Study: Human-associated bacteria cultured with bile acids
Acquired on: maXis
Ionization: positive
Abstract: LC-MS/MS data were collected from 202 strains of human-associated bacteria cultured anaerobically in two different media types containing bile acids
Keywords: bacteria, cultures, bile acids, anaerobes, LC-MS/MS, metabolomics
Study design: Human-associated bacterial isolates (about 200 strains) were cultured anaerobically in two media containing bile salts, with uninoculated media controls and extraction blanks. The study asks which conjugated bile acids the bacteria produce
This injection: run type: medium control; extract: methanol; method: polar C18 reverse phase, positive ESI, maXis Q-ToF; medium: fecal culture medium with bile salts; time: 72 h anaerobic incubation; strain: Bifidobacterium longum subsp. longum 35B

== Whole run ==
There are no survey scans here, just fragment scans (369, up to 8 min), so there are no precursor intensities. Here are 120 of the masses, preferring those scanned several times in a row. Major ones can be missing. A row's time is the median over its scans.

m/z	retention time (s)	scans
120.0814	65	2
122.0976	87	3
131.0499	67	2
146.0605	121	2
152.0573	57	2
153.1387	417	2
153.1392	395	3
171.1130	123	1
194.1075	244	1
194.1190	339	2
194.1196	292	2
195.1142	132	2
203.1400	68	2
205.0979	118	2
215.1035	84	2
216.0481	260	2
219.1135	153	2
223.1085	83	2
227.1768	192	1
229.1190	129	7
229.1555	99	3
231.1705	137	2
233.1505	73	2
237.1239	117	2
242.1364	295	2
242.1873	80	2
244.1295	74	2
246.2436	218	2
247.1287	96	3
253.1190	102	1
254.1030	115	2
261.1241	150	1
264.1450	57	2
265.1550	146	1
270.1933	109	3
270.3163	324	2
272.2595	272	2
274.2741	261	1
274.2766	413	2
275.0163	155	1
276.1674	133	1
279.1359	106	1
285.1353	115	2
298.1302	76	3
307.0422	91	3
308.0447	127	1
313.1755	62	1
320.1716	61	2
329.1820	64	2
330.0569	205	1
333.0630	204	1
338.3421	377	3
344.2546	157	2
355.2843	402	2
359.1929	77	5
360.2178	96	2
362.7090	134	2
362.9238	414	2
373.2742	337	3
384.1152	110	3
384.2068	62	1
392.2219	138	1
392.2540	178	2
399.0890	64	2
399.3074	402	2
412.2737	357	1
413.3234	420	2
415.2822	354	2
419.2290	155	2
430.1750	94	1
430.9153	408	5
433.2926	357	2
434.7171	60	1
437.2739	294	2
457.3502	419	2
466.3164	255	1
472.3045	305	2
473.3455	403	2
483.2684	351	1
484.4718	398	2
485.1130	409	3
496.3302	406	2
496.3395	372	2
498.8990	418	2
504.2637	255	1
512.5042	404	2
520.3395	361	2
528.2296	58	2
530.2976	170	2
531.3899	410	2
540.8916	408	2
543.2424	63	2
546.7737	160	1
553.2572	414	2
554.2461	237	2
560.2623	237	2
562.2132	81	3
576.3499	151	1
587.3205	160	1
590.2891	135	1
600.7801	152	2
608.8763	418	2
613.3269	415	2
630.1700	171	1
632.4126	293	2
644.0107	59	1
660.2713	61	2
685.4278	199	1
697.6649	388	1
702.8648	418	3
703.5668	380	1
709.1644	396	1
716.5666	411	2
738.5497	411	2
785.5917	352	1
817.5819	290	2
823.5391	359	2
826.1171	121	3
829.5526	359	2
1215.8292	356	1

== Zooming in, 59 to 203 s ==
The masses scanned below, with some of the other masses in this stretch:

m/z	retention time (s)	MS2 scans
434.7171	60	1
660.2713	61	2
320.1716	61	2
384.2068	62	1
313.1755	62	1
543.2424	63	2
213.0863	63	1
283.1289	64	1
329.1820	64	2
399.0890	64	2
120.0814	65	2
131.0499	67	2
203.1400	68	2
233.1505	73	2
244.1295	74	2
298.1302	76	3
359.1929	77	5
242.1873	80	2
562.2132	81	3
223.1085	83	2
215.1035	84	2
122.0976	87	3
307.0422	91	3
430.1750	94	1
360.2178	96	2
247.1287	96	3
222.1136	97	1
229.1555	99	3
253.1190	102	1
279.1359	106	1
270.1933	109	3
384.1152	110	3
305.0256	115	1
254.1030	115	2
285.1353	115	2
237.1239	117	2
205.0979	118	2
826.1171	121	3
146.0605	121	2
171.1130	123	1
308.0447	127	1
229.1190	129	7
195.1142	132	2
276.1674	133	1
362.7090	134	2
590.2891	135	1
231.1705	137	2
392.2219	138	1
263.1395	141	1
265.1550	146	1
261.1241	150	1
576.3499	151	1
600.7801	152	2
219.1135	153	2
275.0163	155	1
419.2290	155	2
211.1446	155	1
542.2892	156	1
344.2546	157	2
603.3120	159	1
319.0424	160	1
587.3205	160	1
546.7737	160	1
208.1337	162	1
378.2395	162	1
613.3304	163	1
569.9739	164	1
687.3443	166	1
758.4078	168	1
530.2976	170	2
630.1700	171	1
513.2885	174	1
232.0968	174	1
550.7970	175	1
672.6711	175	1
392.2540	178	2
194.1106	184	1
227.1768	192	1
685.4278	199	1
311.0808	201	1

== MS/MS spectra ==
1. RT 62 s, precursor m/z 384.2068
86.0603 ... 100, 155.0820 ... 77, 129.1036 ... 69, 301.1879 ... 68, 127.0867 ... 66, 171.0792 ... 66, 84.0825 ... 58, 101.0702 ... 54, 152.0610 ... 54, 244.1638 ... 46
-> By mass alone: 101.0702 C4H9N2O+, 86.0603 C4H8NO+.

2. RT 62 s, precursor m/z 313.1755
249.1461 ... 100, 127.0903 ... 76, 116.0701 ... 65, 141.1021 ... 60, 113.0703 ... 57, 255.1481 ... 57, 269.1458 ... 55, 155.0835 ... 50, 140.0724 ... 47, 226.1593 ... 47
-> By mass alone: 116.0701 C5H10NO2+, 113.0703 C5H9N2O+.

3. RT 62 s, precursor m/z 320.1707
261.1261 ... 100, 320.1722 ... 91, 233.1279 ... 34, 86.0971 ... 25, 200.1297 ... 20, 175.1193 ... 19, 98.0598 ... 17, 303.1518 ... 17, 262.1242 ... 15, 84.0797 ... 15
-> Best ion formula, uncertain: C15H22N5O3+. This scan alone may not settle the call.

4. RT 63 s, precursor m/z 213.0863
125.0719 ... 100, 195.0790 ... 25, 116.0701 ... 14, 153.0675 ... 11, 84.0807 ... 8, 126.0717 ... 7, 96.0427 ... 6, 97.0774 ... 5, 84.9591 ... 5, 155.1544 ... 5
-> C9H13N2O4+; most likely C9H12N2O4 as [M+H]+. No structure assigned. Class: Carboxylic acids and derivatives. This scan alone may not settle the call.
Assigned peaks: 125.0719 C6H9N2O+ loss of C3H4O3 | 116.0701 C5H10NO2+ loss of C4H3NO2 | 84.0807 C5H10N+
Chance of each structure for C9H12N2O4 [M+H]+: O=C(O)CC1NC(=O)C2CCCN2C1=O 0.47 | other 0.53

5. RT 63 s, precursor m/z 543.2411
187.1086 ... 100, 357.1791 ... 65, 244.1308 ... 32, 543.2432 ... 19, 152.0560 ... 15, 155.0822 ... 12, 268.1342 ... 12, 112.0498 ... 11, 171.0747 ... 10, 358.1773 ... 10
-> C22H35N6O10+; most likely C22H34N6O10 as [M+H]+. No structure assigned. This scan alone may not settle the call.
Assigned peaks: 543.2432 C22H35N6O10+ precursor | 358.1773 C19H24N3O4+ | 268.1342 C17H18NO2+ | 187.1086 C8H15N2O3+ | 171.0747 C5H9N5O2+• | 155.0822 C7H11N2O2+ | 112.0498 C4H6N3O+

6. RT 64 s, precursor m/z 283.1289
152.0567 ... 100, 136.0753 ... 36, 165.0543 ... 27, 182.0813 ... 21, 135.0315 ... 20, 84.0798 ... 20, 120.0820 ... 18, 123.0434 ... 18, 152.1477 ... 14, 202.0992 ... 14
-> C13H19N2O5+; most likely C13H18N2O5 as [M+H]+. No structure assigned. This scan alone may not settle the call.
Assigned peaks: 182.0813 C9H12NO3+ | 165.0543 C9H9O3+ | 136.0753 C8H10NO+ | 135.0315 C7H5NO2+• | 123.0434 C7H7O2+ | 84.0798 C5H10N+
Chance of each structure for C13H18N2O5 [M+H]+: Thr-Tyr, CC(O)C(N)C(=O)NC(Cc1ccc(O)cc1)C(=O)O 0.17 | tyrosylthreonine, CC(O)C(NC(=O)C(N)Cc1ccc(O)cc1)C(=O)O 0.03 | other 0.80

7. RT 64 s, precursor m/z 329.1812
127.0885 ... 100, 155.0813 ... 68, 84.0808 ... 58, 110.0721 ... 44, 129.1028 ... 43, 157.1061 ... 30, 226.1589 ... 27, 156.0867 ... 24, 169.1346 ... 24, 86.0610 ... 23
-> Best ion formula, uncertain: C14H25N4O5+. This scan alone may not settle the call.
Assigned peaks: 155.0813 C7H11N2O2+ | 129.1028 C6H13N2O+ | 110.0721 C5H8N3+ | 86.0610 C4H8NO+ | 84.0808 C5H10N+

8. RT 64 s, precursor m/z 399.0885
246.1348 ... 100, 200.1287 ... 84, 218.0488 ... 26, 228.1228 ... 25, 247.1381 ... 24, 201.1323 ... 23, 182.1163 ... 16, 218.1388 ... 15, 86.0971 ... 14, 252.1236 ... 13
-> By mass alone: 86.0971 C5H12N+.

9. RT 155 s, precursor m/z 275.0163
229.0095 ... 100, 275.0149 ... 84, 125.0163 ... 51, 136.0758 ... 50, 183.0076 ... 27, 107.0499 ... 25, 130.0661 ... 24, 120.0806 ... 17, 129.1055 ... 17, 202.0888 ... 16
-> Best ion formula, uncertain: C9H11N2O4S2+. This scan alone may not settle the call.
Assigned peaks: 275.0149 C9H11N2O4S2+ precursor | 229.0095 C8H9N2O2S2+ loss of CH2O2 | 136.0758 C8H10NO+ | 130.0661 C9H8N+ | 125.0163 C5H5N2S+ | 120.0806 C8H10N+ | 107.0499 C7H7O+
Chance of each structure for C9H10N2O4S2 [M+H]+: Cc1cc(SCC(=O)O)nc(SCC(=O)O)n1 0.34 | other 0.66

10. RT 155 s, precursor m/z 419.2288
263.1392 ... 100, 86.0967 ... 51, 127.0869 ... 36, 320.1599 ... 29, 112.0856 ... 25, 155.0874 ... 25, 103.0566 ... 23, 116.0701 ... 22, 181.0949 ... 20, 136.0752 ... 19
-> Best ion formula, uncertain: C21H31N4O5+.
Assigned peaks: 320.1599 C16H22N3O4+ loss of C5H9NO | 263.1392 C14H19N2O3+ | 136.0752 C8H10NO+ | 127.0869 C6H11N2O+ | 116.0701 C5H10NO2+ | 86.0967 C5H12N+

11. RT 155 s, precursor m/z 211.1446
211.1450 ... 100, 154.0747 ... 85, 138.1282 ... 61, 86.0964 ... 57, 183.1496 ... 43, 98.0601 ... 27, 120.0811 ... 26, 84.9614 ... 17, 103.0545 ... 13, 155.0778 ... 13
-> Best ion formula, uncertain: C11H19N2O2+. Class: Carboxylic acids and derivatives.
Assigned peaks: 211.1450 C11H19N2O2+ precursor | 183.1496 C10H19N2O+ loss of CO | 138.1282 C9H16N+ loss of C2H3NO2 | 120.0811 C8H10N+ loss of C3H9NO2 | 103.0545 C8H7+ | 98.0601 C5H8NO+ | 86.0964 C5H12N+

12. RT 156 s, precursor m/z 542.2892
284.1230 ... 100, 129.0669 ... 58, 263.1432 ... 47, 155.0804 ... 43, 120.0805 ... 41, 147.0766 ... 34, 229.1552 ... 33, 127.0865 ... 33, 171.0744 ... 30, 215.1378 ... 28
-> By mass alone: 120.0805 C8H10N+.

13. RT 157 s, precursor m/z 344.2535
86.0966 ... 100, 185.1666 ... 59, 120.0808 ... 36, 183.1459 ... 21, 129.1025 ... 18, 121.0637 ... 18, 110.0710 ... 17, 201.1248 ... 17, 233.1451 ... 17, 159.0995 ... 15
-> Best ion formula, uncertain: C17H34N3O4+. This scan alone may not settle the call.
Assigned peaks: 129.1025 C6H13N2O+ | 121.0637 C6H7N3+• | 120.0808 C8H10N+ | 110.0710 C5H8N3+ | 86.0966 C5H12N+

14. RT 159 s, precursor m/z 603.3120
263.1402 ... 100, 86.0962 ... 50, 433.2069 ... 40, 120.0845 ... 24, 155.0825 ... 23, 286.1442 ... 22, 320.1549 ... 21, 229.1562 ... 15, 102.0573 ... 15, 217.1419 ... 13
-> C29H43N6O8+; most likely C29H42N6O8 as [M+H]+. No structure assigned. Class: Carboxylic acids and derivatives. This scan alone may not settle the call.
Assigned peaks: 433.2069 C21H29N4O6+ | 320.1549 C11H22N5O6+ | 286.1442 C17H20NO3+ | 263.1402 C14H19N2O3+ | 229.1562 C14H19N3+• | 155.0825 C7H11N2O2+ | 86.0962 C5H12N+

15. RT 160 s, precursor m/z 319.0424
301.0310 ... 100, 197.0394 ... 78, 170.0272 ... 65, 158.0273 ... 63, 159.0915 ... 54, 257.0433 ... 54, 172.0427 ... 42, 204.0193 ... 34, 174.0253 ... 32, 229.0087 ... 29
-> Best ion formula, uncertain: C11H15N2O5S2+. This scan alone may not settle the call.
Assigned peaks: 301.0310 C11H13N2O4S2+ loss of H2O | 229.0087 C8H9N2O2S2+ loss of C3H6O3 | 204.0193 C6H8N2O4S+• | 174.0253 C9H6N2S+• | 172.0427 C7H10NO2S+ | 170.0272 C7H8NO2S+ | 159.0915 C10H11N2+ | 158.0273 C6H8NO2S+

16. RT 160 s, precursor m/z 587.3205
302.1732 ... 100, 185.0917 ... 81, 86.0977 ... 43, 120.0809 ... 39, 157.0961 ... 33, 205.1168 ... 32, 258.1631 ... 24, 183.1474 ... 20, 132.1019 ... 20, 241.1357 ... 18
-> C29H43N6O7+; most likely C29H42N6O7 as [M+H]+. No structure assigned. This scan alone may not settle the call.
Assigned peaks: 185.0917 C8H13N2O3+ | 132.1019 C6H14NO2+ | 120.0809 C8H10N+

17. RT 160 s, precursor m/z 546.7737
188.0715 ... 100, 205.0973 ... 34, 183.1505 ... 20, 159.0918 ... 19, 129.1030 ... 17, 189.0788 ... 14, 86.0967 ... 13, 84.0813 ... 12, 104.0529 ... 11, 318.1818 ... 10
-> By mass alone: 159.0918 C10H11N2+, 129.1030 C6H13N2O+, 86.0967 C5H12N+, 84.0813 C5H10N+.

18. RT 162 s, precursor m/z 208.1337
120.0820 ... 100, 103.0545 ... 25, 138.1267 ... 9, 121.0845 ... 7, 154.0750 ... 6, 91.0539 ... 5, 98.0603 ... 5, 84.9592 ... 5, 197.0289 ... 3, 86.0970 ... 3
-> Composition C12H18NO2+; not identified further. This scan alone may not settle the call.

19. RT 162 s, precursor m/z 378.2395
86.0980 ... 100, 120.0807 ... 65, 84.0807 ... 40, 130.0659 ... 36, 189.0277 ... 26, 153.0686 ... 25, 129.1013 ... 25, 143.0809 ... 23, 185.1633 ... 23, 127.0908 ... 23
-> Best ion formula, uncertain: C20H32N3O4+. Much of the strong signal is not assigned to this ion.

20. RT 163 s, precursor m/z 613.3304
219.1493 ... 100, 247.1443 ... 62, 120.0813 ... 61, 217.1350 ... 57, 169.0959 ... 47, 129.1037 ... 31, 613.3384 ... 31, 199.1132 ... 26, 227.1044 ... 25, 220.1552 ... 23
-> By mass alone: 120.0813 C8H10N+.

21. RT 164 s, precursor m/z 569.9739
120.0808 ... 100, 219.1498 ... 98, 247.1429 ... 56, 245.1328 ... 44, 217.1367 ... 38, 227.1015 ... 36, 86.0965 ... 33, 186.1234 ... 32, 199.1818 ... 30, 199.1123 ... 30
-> By mass alone: 120.0808 C8H10N+, 86.0965 C5H12N+.

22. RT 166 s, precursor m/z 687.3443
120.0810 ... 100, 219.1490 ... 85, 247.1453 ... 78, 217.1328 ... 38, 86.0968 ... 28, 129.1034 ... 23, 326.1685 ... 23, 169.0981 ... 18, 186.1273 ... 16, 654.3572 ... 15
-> By mass alone: 120.0810 C8H10N+, 86.0968 C5H12N+.

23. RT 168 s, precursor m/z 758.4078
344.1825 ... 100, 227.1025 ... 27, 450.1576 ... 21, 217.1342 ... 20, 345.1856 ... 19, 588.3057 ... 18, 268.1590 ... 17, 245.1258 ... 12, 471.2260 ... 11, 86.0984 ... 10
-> C37H56N7O10+; most likely C37H55N7O10 as [M+H]+. No structure assigned. This scan alone may not settle the call.
Assigned peaks: 471.2260 C24H31N4O6+ | 450.1576 C14H24N7O10+ | 227.1025 C10H15N2O4+ | 217.1342 C13H17N2O+
Chance of each structure for C37H55N7O10 [M+H]+: CC(NC(=O)C(N)C(C)C)C(=O)N1CCCC1C(=O)NC(Cc1ccccc1)C(=O)N1CCCC1C(=O)NC(CCC(=O)O)C(=O)NC(C(=O)O)C(C)C (in silico) 0.16 | other 0.84

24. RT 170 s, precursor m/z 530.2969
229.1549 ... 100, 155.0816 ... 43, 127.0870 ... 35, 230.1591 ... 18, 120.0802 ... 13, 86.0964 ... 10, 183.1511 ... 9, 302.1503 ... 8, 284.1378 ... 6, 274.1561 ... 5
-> Tentatively CCC(C)C(NC(=O)C1CCCN1C(=O)C(Cc1ccccc1)NC(=O)C1CCCN1C(=O)CN)C(=O)O or a related isomer (C27H39N5O6, [M+H]+). Class: Polypeptides.
Assigned peaks: 302.1503 C16H20N3O3+ | 284.1378 C16H18N3O2+ | 229.1549 C11H21N2O3+ | 155.0816 C7H11N2O2+ | 127.0870 C6H11N2O+ | 120.0802 C8H10N+ | 86.0964 C5H12N+
Chance of each structure for C27H39N5O6 [M+H]+: CCC(C)C(NC(=O)C1CCCN1C(=O)C(Cc1ccccc1)NC(=O)C1CCCN1C(=O)CN)C(=O)O 0.20 | CC(C)CC(NC(=O)C1CCCN1C(=O)C(Cc1ccccc1)NC(=O)C1CCCN1C(=O)CN)C(=O)O 0.13 | other 0.67

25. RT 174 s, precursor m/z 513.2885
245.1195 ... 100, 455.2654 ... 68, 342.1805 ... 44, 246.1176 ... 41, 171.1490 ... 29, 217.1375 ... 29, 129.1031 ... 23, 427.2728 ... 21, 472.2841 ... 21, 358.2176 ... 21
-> By mass alone: 129.1031 C6H13N2O+.

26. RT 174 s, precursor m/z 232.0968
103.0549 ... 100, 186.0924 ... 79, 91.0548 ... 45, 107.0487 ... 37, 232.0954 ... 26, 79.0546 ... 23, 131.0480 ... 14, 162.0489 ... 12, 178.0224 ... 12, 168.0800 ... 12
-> C13H14NO3+; most likely C13H13NO3 as [M+H]+. No structure assigned.
Assigned peaks: 232.0954 C13H14NO3+ precursor | 186.0924 C12H12NO+ loss of CH2O2 | 168.0800 C12H10N+ loss of CH2O2 + H2O | 107.0487 C7H7O+ | 103.0549 C8H7+ | 91.0548 C7H7+ | 79.0546 C6H7+

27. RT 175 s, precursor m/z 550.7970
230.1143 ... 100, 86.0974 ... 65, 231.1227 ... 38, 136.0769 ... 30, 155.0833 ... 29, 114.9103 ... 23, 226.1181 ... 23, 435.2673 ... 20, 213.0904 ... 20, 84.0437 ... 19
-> By mass alone: 84.0437 C4H6NO+.

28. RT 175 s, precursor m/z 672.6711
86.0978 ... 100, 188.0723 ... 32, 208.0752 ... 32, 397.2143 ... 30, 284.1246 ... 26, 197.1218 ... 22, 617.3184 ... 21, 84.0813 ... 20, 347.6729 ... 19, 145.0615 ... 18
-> By mass alone: 84.0813 C5H10N+.

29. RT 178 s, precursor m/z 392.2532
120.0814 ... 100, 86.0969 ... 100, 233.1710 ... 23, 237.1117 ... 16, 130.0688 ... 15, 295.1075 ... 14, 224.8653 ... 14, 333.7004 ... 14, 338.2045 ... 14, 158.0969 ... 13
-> Best ion formula, uncertain: C21H34N3O4+.
Assigned peaks: 237.1117 C13H17O4+ | 158.0969 C11H12N+ | 120.0814 C8H10N+ | 86.0969 C5H12N+
Chance of each structure for C21H33N3O4 [M+H]+: Ile-Phe-Leu, CCC(C)C(N)C(=O)NC(Cc1ccccc1)C(=O)NC(CC(C)C)C(=O)O 0.09 | Leu-Phe-Leu, CC(C)CC(N)C(=O)NC(Cc1ccccc1)C(=O)NC(CC(C)C)C(=O)O 0.08 | Leu-Leu-Phe, CC(C)CC(N)C(=O)NC(CC(C)C)C(=O)NC(Cc1ccccc1)C(=O)O 0.06 | Ile-Phe-Ile, CCC(C)C(N)C(=O)NC(Cc1ccccc1)C(=O)NC(C(=O)O)C(C)CC 0.05 | Leu-Phe-Ile, CCC(C)C(NC(=O)C(Cc1ccccc1)NC(=O)C(N)CC(C)C)C(=O)O 0.05 | other 0.67

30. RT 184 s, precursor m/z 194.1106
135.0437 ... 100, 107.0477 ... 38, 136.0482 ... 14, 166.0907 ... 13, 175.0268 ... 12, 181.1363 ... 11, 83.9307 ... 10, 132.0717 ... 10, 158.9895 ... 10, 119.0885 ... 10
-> Not annotated.

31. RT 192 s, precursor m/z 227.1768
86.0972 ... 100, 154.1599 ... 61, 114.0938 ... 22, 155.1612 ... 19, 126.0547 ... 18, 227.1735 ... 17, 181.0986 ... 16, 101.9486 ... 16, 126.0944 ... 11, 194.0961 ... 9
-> Composition C12H23N2O2+; not identified further. This scan alone may not settle the call.
Assigned peaks: 227.1735 C12H23N2O2+ precursor | 154.1599 C10H20N+ loss of C2H3NO2 | 126.0547 C6H8NO2+ | 86.0972 C5H12N+

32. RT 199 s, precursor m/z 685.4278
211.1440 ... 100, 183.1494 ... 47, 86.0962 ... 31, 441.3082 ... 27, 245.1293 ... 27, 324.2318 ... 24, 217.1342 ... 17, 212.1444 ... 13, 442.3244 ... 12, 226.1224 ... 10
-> Tentatively CCC(C)C(NC(=O)C(NC(=O)C1CCCN1C(=O)C(Cc1ccccc1)NC(=O)C1CCCN1)C(C)CC)C(=O)NC(C(=O)O)C(C)C or a related isomer (C36H56N6O7, [M+H]+). Class: Polypeptides. This scan alone may not settle the call.
Assigned peaks: 442.3244 C18H44N5O7+ | 441.3082 C22H41N4O5+ | 324.2318 C22H30NO+ | 245.1293 C14H17N2O2+ | 226.1224 C15H16NO+ | 217.1342 C13H17N2O+ | 211.1440 C11H19N2O2+ | 183.1494 C10H19N2O+ | 86.0962 C5H12N+
Chance of each structure for C36H56N6O7 [M+H]+: CCC(C)C(NC(=O)C(NC(=O)C1CCCN1C(=O)C(Cc1ccccc1)NC(=O)C1CCCN1)C(C)CC)C(=O)NC(C(=O)O)C(C)C 0.13 | other 0.87

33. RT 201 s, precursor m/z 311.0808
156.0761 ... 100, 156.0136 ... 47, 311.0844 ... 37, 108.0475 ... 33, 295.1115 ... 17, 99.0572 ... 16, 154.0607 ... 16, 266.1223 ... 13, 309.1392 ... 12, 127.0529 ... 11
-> [M+H]+ of C12H14N4O4S; best candidate, uncertain: Sulfadimethoxine, COc1cc(NS(=O)(=O)c2ccc(N)cc2)nc(OC)n1. Class: Benzene and substituted derivatives.
Assigned peaks: 311.0844 C12H15N4O4S+ precursor | 156.0761 C6H10N3O2+ | 154.0607 C6H8N3O2+ | 108.0475 C3H10NOS+
Chance of each structure for C12H14N4O4S [M+H]+: Sulfadimethoxine, COc1cc(NS(=O)(=O)c2ccc(N)cc2)nc(OC)n1 0.56 | Sulfadoxine, COc1ncnc(NS(=O)(=O)c2ccc(N)cc2)c1OC 0.19 | sulphamoprine, COc1cc(OC)nc(NS(=O)(=O)c2ccc(N)cc2)n1 0.09 | other 0.16

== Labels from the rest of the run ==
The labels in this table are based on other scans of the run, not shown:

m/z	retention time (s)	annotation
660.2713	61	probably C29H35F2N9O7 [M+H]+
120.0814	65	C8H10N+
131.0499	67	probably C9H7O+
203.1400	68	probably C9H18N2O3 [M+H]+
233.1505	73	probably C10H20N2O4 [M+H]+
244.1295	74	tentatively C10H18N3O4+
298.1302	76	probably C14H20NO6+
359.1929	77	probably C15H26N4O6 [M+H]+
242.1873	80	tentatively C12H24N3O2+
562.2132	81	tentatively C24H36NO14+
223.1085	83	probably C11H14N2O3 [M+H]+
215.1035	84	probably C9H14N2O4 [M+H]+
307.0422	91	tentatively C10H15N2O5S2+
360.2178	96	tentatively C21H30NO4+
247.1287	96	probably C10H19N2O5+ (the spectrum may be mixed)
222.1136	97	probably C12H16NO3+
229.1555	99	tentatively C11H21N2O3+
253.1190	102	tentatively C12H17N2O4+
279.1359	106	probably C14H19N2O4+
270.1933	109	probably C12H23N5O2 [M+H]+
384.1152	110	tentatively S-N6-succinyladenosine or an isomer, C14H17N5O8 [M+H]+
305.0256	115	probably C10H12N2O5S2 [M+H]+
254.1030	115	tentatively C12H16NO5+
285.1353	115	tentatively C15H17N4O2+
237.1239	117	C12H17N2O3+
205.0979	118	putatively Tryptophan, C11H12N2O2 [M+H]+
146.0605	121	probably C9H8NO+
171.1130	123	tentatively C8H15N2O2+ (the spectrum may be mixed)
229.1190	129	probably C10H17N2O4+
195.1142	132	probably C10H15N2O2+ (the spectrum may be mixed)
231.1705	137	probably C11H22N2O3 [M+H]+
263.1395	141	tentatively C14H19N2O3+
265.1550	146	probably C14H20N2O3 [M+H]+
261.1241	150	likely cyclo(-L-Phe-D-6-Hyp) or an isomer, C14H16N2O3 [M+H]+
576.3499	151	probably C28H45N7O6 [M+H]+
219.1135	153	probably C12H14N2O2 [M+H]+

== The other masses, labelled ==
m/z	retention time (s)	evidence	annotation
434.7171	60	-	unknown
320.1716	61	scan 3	tentatively C15H22N5O3+
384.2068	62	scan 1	unknown
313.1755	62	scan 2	unknown
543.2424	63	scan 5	probably C22H34N6O10 [M+H]+
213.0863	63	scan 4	probably C9H12N2O4 [M+H]+
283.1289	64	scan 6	probably C13H18N2O5 [M+H]+
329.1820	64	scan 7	tentatively C14H25N4O5+
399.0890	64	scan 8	unknown
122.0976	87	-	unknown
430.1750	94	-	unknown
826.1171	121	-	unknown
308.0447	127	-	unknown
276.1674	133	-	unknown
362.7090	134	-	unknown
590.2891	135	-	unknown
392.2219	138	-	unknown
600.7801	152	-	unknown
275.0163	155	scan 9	tentatively C9H11N2O4S2+
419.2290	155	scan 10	tentatively C21H31N4O5+
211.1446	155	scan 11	tentatively C11H19N2O2+
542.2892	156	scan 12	unknown
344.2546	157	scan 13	tentatively C17H34N3O4+
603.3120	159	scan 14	probably C29H42N6O8 [M+H]+
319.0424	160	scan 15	tentatively C11H15N2O5S2+
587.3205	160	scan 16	probably C29H42N6O7 [M+H]+
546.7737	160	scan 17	unknown
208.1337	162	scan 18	probably C12H18NO2+
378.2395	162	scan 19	tentatively C20H32N3O4+ (the spectrum may be mixed)
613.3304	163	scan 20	unknown
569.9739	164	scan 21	unknown
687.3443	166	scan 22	unknown
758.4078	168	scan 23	probably C37H55N7O10 [M+H]+
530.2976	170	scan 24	tentatively CCC(C)C(NC(=O)C1CCCN1C(=O)C(Cc1ccccc1)NC(=O)C1CCCN1C(=O)CN)C(=O)O or an isomer, C27H39N5O6 [M+H]+
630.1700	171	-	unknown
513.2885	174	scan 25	unknown
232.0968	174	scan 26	probably C13H13NO3 [M+H]+
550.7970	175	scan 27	unknown
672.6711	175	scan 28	unknown
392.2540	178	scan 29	tentatively C21H34N3O4+
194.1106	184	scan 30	unknown
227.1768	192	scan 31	probably C12H23N2O2+
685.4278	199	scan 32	tentatively CCC(C)C(NC(=O)C(NC(=O)C1CCCN1C(=O)C(Cc1ccccc1)NC(=O)C1CCCN1)C(C)CC)C(=O)NC(C(=O)O)C(C)C or an isomer, C36H56N6O7 [M+H]+
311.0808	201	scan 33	tentatively Sulfadimethoxine, C12H14N4O4S [M+H]+, often an added standard